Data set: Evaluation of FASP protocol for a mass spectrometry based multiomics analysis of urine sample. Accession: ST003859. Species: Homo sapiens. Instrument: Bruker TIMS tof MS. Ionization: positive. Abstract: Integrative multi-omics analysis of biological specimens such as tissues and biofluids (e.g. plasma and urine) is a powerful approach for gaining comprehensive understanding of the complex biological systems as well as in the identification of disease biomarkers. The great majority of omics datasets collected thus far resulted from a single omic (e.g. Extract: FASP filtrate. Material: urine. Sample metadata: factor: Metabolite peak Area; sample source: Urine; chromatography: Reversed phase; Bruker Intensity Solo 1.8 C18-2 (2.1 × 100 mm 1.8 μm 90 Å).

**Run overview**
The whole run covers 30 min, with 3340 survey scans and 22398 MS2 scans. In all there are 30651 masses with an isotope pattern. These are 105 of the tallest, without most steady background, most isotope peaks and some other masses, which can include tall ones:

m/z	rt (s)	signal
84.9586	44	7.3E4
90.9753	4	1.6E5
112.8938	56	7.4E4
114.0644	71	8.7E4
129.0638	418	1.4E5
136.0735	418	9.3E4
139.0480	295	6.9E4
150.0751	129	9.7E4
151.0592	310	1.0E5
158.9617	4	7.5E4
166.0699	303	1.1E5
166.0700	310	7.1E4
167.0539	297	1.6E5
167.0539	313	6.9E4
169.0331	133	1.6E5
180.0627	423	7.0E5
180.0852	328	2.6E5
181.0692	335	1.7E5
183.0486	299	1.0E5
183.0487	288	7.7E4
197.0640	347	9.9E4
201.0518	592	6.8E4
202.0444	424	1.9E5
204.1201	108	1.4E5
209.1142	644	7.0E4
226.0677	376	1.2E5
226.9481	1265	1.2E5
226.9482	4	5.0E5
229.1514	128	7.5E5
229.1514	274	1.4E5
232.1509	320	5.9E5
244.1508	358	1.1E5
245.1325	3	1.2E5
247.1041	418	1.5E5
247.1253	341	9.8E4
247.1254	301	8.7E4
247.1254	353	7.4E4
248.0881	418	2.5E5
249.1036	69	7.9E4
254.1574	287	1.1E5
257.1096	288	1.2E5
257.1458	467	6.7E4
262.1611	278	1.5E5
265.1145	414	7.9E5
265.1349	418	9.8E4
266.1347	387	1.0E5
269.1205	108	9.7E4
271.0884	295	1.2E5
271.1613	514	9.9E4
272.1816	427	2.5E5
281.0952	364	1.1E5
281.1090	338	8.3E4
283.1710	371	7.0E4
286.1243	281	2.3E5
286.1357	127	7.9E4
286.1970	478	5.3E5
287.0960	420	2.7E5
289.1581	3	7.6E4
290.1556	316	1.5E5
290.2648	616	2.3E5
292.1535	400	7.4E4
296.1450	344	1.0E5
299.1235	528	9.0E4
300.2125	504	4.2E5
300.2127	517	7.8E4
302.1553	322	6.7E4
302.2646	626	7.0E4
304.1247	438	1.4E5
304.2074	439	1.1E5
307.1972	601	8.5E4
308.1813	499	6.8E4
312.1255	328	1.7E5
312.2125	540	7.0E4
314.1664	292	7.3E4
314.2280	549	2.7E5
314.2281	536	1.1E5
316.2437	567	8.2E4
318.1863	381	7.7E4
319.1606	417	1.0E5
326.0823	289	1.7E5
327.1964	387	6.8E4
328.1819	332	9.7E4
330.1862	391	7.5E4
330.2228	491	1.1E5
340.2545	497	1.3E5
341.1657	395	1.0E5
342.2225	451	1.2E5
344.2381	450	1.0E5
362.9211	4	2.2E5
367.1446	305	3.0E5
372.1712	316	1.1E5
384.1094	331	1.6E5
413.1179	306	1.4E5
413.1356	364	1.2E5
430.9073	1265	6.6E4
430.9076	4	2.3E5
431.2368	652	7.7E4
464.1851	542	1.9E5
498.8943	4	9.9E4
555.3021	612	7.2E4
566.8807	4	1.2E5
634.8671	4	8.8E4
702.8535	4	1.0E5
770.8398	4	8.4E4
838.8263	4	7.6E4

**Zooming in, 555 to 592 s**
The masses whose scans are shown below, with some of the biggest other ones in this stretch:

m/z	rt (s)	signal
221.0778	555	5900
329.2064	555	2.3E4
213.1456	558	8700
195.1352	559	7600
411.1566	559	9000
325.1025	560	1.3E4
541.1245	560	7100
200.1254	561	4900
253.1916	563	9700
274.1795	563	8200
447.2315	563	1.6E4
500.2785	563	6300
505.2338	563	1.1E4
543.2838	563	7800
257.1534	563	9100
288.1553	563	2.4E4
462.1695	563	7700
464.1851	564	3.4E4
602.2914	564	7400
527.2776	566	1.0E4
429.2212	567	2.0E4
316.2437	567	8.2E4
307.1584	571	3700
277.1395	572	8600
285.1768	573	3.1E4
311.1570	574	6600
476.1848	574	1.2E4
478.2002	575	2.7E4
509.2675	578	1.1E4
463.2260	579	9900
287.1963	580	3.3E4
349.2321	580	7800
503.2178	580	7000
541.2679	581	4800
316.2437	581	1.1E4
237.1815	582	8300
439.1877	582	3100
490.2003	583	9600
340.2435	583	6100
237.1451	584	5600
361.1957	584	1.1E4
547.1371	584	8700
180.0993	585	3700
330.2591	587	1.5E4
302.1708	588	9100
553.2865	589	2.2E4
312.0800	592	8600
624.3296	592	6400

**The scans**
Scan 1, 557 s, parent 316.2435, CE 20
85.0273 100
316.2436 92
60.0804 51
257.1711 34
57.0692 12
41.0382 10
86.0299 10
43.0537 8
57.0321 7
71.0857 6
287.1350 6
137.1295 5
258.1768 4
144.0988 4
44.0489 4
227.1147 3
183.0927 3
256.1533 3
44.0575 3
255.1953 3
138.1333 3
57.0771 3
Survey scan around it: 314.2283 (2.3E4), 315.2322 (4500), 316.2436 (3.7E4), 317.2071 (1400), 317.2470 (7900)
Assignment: Ion formula C17H34NO4+; adduct and structure open. Estimated probability 0.99. Class: Fatty Acyls.
Peaks:
41.0382 = C3H5+
43.0537 = C3H7+
57.0321 = C3H5O+
57.0692 = C4H9+
60.0804 = C3H10N+
71.0857 = C5H11+
85.0273 = C4H5O2+
257.1711 = C14H25O4+ (C3H9N lost)
316.2436 = C17H34NO4+ (precursor)

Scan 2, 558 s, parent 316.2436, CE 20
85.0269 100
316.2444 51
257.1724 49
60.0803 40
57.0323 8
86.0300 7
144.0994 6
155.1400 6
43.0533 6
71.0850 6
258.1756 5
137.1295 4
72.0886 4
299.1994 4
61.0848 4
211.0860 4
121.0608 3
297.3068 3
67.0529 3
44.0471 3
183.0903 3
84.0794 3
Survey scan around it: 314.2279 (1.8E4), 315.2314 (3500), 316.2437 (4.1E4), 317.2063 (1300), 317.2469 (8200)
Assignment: Ion formula C17H34NO4+; adduct and structure open. Estimated probability 0.99. Class: Fatty Acyls.
Peaks:
43.0533 = C3H7+
57.0323 = C3H5O+
60.0803 = C3H10N+
71.0850 = C5H11+
85.0269 = C4H5O2+
144.0994 = C7H14NO2+ (C10H20O2 lost)
257.1724 = C14H25O4+ (C3H9N lost)
316.2444 = C17H34NO4+ (precursor)

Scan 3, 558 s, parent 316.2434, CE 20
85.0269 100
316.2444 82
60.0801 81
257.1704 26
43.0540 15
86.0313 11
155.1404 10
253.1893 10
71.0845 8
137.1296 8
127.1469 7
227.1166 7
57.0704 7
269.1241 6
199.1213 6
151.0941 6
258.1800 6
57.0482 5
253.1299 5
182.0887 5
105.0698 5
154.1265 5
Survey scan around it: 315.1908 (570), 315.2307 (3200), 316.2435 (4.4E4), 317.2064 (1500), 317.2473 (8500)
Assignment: Ion formula C17H34NO4+; adduct and structure open. Estimated probability 0.99. Class: Fatty Acyls.
Peaks:
43.0540 = C3H7+
57.0704 = C4H9+
60.0801 = C3H10N+
71.0845 = C5H11+
85.0269 = C4H5O2+
105.0698 = C8H9+
127.1469 = C9H19+ (C8H15NO4 lost)
151.0941 = C6H15O4+ (C11H19N lost)
155.1404 = C10H19O+ (C7H15NO3 lost)
257.1704 = C14H25O4+ (C3H9N lost)
316.2444 = C17H34NO4+ (precursor)

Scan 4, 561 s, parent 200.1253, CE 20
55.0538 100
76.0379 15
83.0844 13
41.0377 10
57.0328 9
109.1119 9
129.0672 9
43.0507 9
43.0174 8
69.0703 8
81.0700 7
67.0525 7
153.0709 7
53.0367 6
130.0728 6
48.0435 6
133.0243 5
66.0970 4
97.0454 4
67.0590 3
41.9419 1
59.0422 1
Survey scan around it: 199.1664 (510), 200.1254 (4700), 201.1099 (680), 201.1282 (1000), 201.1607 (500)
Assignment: Tentative composition C10H18NO3+. Estimated probability 0.74.
Peaks:
41.0377 = C3H5+ (C7H13NO3 lost)
43.0174 = C2H3O+ (C8H15NO2 lost)
48.0435 = CH6NO+ (C9H12O2 lost)
53.0367 = C4H5+ (C6H13NO3 lost)
55.0538 = C4H7+ (C6H11NO3 lost)
57.0328 = C3H5O+ (C7H13NO2 lost)
67.0525 = C5H7+ (C5H11NO3 lost)
69.0703 = C5H9+ (C5H9NO3 lost)
76.0379 = C2H6NO2+ (C8H12O lost)
81.0700 = C6H9+ (C4H9NO3 lost)
83.0844 = C6H11+ (C4H7NO3 lost)

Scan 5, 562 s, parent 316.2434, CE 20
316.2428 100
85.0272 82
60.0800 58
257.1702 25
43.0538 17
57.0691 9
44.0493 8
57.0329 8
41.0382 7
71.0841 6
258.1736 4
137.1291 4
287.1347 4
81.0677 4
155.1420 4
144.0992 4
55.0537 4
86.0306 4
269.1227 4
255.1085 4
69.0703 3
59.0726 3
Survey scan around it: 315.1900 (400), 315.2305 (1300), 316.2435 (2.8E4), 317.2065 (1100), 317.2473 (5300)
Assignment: Ion formula C17H34NO4+; adduct and structure open. Estimated probability 0.99. Class: Fatty Acyls.
Peaks:
41.0382 = C3H5+
43.0538 = C3H7+
44.0493 = C2H6N+
55.0537 = C4H7+
57.0329 = C3H5O+
57.0691 = C4H9+
60.0800 = C3H10N+
69.0703 = C5H9+
71.0841 = C5H11+
81.0677 = C6H9+
85.0272 = C4H5O2+
155.1420 = C10H19O+ (C7H15NO3 lost)

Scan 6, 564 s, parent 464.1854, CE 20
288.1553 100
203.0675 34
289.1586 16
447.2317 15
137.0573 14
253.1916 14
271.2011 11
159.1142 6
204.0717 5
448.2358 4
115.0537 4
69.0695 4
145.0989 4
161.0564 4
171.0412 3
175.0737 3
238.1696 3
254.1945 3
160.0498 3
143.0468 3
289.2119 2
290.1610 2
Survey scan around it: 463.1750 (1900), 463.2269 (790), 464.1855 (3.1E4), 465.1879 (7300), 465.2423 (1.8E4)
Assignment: Ion formula C23H30NO9+; adduct and structure open. Estimated probability 0.98. Class: Organooxygen compounds.
Peaks:
137.0573 = C8H9O2+
159.1142 = C12H15+
203.0675 = C12H11O3+
253.1916 = C19H25+
271.2011 = C19H27O+ (C4H3NO8 lost)

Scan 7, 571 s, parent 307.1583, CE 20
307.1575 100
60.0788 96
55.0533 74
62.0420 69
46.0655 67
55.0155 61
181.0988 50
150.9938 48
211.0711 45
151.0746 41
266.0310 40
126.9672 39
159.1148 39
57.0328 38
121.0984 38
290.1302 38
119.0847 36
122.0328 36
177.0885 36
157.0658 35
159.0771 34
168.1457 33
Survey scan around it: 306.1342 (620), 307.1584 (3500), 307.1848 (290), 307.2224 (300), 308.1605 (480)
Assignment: Ion formula C14H24N2NaO4+; adduct and structure open. Estimated probability 0.93. Class: Carboxylic acids and derivatives. This ion alone may not settle the call.
Peaks:
46.0655 = C2H8N+
55.0155 = CH4NaO+
55.0533 = C4H7+
57.0328 = C3H5O+
60.0788 = C3H10N+
119.0847 = C9H11+ (C5H13N2NaO4 lost)
151.0746 = C9H11O2+ (C5H13N2NaO2 lost)
157.0658 = C11H9O+

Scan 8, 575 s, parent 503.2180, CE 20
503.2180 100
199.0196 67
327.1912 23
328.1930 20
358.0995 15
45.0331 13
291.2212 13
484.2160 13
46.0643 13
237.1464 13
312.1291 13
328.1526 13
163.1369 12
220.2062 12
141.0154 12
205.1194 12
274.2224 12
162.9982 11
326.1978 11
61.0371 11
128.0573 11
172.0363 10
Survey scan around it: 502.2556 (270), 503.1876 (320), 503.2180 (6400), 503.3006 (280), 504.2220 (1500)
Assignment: Tentative composition C25H36NaO9+. A better scan would help confirm this. Estimated probability 0.72.
Peaks:
45.0331 = C2H5O+
141.0154 = C4H6NaO4+
162.9982 = C6H4NaO4+
199.0196 = C6H8NaO6+
327.1912 = C19H28NaO3+ (C6H8O6 lost)
503.2180 = C25H36NaO9+ (precursor)

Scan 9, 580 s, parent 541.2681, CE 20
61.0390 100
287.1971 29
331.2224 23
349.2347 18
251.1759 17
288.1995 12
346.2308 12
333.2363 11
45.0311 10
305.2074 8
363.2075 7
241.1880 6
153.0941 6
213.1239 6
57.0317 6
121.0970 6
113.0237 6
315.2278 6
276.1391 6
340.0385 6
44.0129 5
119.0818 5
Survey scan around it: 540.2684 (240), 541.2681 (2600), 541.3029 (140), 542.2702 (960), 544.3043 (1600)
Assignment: Fragments with one fitting formula: 113.0237 C5H5O3+, 57.0317 C3H5O+. Formula candidates: C21H41N4O12+ 0.08.

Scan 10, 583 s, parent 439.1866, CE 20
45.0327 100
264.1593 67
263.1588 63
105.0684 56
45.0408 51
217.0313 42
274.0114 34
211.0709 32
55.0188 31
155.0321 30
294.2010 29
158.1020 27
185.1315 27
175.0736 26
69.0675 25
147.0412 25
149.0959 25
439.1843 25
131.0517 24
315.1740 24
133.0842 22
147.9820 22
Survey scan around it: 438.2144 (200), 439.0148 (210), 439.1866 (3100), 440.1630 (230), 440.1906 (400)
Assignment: Losses from the precursor: C6H8O6 to 263.1588. Fragments with one fitting formula: 55.0188 C3H3O+, 45.0327 C2H5O+.

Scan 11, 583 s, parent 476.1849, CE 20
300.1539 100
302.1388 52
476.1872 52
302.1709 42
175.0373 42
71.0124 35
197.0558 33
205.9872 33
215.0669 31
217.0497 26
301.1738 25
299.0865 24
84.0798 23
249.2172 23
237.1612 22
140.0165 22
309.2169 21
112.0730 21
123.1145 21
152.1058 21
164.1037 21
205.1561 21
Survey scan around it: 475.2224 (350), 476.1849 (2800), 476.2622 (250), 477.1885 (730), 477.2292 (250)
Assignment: Losses from the precursor: C6H8O6 to 300.1539. Fragments with one fitting formula: 84.0798 C5H10N+, 71.0124 C3H3O2+. Formula candidates: C22H31NNaO9+ 0.11.

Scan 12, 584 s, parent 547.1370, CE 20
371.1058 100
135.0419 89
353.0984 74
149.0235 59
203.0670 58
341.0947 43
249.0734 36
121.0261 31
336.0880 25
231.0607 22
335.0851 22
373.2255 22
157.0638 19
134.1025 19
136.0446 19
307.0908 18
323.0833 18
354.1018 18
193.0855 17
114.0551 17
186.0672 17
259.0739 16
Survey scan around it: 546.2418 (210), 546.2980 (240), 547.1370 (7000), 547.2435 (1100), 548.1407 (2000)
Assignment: Tentative composition C26H27O13+. A better scan would help confirm this. Estimated probability 0.87.
Peaks:
121.0261 = C7H5O2+
135.0419 = C8H7O2+
149.0235 = C8H5O3+
157.0638 = C11H9O+
193.0855 = C11H13O3+
203.0670 = C12H11O3+
249.0734 = C13H13O5+
259.0739 = C18H11O2+
353.0984 = C20H17O6+ (C6H10O7 lost)

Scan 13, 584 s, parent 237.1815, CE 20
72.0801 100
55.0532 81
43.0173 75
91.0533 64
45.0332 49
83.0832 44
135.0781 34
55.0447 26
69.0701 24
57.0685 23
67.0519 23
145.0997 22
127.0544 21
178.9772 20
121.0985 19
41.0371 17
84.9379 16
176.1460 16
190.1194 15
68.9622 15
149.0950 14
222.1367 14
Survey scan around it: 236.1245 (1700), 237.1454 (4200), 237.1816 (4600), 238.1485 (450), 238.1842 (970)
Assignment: Ion formula C15H25O2+; adduct and structure open. A better scan would help confirm this. Estimated probability 0.97. The spectrum may be mixed.
Peaks:
41.0371 = C3H5+ (C12H20O2 lost)
43.0173 = C2H3O+ (C13H22O lost)
45.0332 = C2H5O+ (C13H20O lost)
55.0532 = C4H7+ (C11H18O2 lost)
57.0685 = C4H9+ (C11H16O2 lost)
69.0701 = C5H9+ (C10H16O2 lost)
83.0832 = C6H11+ (C9H14O2 lost)
91.0533 = C7H7+ (C8H18O2 lost)
135.0781 = C9H11O+ (C6H14O lost)
149.0950 = C10H13O+ (C5H12O lost)

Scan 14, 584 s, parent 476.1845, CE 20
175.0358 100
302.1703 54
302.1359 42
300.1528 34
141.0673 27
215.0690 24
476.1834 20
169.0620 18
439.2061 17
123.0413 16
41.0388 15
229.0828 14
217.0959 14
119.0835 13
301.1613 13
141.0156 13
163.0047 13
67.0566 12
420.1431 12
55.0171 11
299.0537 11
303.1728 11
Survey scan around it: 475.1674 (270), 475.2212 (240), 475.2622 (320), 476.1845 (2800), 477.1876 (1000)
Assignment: Losses from the precursor: C6H8O6 to 300.1528. Fragments with one fitting formula: 55.0171 C3H3O+, 41.0388 C3H5+.

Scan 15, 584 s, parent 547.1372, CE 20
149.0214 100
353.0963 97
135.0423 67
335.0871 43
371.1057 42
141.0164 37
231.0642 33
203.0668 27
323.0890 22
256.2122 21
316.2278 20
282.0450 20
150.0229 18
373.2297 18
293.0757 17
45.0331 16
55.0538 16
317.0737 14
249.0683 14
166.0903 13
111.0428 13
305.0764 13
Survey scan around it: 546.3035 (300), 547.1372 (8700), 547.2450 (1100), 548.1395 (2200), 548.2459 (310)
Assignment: Tentative composition C26H27O13+. A better scan would help confirm this. Estimated probability 0.87.
Peaks:
45.0331 = C2H5O+
55.0538 = C4H7+
111.0428 = C6H7O2+
135.0423 = C8H7O2+
141.0164 = C6H5O4+
149.0214 = C8H5O3+
203.0668 = C12H11O3+
231.0642 = C13H11O4+
305.0764 = C19H13O4+
323.0890 = C19H15O5+
335.0871 = C20H15O5+
353.0963 = C20H17O6+ (C6H10O7 lost)

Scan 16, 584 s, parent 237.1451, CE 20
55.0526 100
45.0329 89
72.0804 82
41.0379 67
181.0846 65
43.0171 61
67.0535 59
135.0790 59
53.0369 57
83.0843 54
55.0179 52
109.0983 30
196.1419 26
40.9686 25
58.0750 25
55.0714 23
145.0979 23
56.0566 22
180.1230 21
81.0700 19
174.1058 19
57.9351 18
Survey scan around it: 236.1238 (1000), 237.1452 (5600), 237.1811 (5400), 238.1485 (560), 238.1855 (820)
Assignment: Tentative composition C14H21O3+. This spectrum alone may not be enough to confirm it. Estimated probability 0.71. The spectrum may be mixed.
Peaks:
41.0379 = C3H5+ (C11H16O3 lost)
43.0171 = C2H3O+ (C12H18O2 lost)
45.0329 = C2H5O+ (C12H16O2 lost)
53.0369 = C4H5+ (C10H16O3 lost)
55.0179 = C3H3O+ (C11H18O2 lost)
55.0526 = C4H7+ (C10H14O3 lost)
67.0535 = C5H7+ (C9H14O3 lost)
81.0700 = C6H9+ (C8H12O3 lost)
83.0843 = C6H11+ (C8H10O3 lost)
135.0790 = C9H11O+ (C5H10O2 lost)
181.0846 = C10H13O3+ (C4H8 lost)

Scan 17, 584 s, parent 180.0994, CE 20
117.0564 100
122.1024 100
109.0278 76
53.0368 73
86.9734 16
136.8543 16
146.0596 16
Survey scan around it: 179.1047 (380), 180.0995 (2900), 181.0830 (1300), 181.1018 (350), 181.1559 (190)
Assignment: Tentatively propham, CC(C)OC(=O)Nc1ccccc1 (C10H13NO2, [M+H]+). A better scan would help confirm this. Estimated probability 0.52.
Peaks:
53.0368 = C4H5+ (C6H9NO2 lost)
109.0278 = C6H5O2+ (C4H9N lost)
146.0596 = C9H8NO+
Candidates for C10H13NO2 [M+H]+, with the chance of each:
propham, CC(C)OC(=O)Nc1ccccc1, p=52%
none of these, p=48%

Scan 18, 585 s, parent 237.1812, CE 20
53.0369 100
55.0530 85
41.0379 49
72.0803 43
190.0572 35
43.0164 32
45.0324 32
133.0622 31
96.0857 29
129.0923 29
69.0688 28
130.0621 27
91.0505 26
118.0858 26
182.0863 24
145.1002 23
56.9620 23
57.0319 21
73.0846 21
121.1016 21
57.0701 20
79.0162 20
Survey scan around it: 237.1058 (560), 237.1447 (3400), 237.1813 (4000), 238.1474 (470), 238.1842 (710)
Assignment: Ion formula C15H25O2+; adduct and structure open. A better scan would help confirm this. Estimated probability 0.96. The spectrum may be mixed.
Peaks:
41.0379 = C3H5+ (C12H20O2 lost)
43.0164 = C2H3O+ (C13H22O lost)
45.0324 = C2H5O+ (C13H20O lost)
53.0369 = C4H5+ (C11H20O2 lost)
55.0530 = C4H7+ (C11H18O2 lost)
57.0319 = C3H5O+ (C12H20O lost)
57.0701 = C4H9+ (C11H16O2 lost)
69.0688 = C5H9+ (C10H16O2 lost)
79.0162 = C5H3O+ (C10H22O lost)
121.1016 = C9H13+ (C6H12O2 lost)

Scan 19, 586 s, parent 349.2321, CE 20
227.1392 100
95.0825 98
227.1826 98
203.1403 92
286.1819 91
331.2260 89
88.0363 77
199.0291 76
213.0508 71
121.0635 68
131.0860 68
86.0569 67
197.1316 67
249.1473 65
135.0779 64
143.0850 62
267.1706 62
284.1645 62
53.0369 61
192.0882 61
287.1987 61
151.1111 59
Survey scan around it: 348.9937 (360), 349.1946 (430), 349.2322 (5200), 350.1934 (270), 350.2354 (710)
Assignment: Ion formula C21H33O4+; adduct and structure open. A better scan would help confirm this.

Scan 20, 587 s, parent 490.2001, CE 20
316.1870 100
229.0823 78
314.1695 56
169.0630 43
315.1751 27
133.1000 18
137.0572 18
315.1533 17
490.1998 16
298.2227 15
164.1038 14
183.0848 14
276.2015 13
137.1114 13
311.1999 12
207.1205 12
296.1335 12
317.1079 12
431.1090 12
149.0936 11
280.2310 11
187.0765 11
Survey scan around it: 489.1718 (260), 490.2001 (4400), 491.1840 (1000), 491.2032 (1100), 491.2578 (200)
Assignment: Losses from the precursor: C6H8O6 to 314.1695. Formula candidates: C20H32N3O11+ 0.12.

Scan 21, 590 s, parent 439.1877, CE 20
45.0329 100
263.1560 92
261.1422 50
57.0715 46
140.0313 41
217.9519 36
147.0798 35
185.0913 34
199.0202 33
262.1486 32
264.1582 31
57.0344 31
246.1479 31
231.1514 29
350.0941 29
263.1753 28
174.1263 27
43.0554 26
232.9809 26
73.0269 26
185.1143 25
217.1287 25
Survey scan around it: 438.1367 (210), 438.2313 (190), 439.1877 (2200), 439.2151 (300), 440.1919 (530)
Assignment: Losses from the precursor: C6H8O6 to 263.1560. Fragments with one fitting formula: 73.0269 C3H5O2+, 57.0715 C4H9+, 57.0344 C3H5O+, 45.0329 C2H5O+, 43.0554 C3H7+. Formula candidates: C17H31N2O11+ 0.10.

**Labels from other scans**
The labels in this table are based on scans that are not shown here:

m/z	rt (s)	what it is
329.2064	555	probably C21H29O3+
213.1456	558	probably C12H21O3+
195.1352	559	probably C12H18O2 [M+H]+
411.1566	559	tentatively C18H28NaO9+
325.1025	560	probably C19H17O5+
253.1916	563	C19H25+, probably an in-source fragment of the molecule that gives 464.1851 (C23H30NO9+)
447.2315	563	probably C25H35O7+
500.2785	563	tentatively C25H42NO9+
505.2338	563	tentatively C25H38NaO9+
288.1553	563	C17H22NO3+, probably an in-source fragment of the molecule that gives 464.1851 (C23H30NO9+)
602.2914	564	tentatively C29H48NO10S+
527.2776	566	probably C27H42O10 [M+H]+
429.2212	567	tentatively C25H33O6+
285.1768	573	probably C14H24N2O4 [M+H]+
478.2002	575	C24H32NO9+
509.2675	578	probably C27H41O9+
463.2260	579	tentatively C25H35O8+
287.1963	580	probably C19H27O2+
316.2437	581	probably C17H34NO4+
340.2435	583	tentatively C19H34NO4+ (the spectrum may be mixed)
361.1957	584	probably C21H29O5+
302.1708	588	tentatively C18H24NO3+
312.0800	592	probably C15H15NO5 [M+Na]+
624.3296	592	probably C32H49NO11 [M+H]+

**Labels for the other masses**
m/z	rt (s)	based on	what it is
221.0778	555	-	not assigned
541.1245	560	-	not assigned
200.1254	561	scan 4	tentatively C10H18NO3+
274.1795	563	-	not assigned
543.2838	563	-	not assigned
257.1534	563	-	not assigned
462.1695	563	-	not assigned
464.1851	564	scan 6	C23H30NO9+
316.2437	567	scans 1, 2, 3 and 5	C17H34NO4+
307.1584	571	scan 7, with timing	probably [M+Na]+ of the molecule that gives 285.1768 (C14H24N2O4)
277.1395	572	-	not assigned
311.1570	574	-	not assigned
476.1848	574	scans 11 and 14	not assigned
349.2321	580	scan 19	probably C21H33O4+
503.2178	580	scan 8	tentatively C25H36NaO9+
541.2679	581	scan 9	not assigned
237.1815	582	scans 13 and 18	probably C15H25O2+ (the spectrum may be mixed)
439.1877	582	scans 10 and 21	not assigned
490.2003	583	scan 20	not assigned
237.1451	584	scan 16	tentatively C14H21O3+ (the spectrum may be mixed)
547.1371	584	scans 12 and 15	tentatively C26H27O13+
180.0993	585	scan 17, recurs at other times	tentatively propham, C10H13NO2 [M+H]+ (perhaps background, or a peak's tail)
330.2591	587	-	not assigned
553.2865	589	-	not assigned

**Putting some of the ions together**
- At 573 s, 2 masses probably come from one molecule, C14H24N2O4: 285.1768 [M+H]+ and 307.1584 [M+Na]+.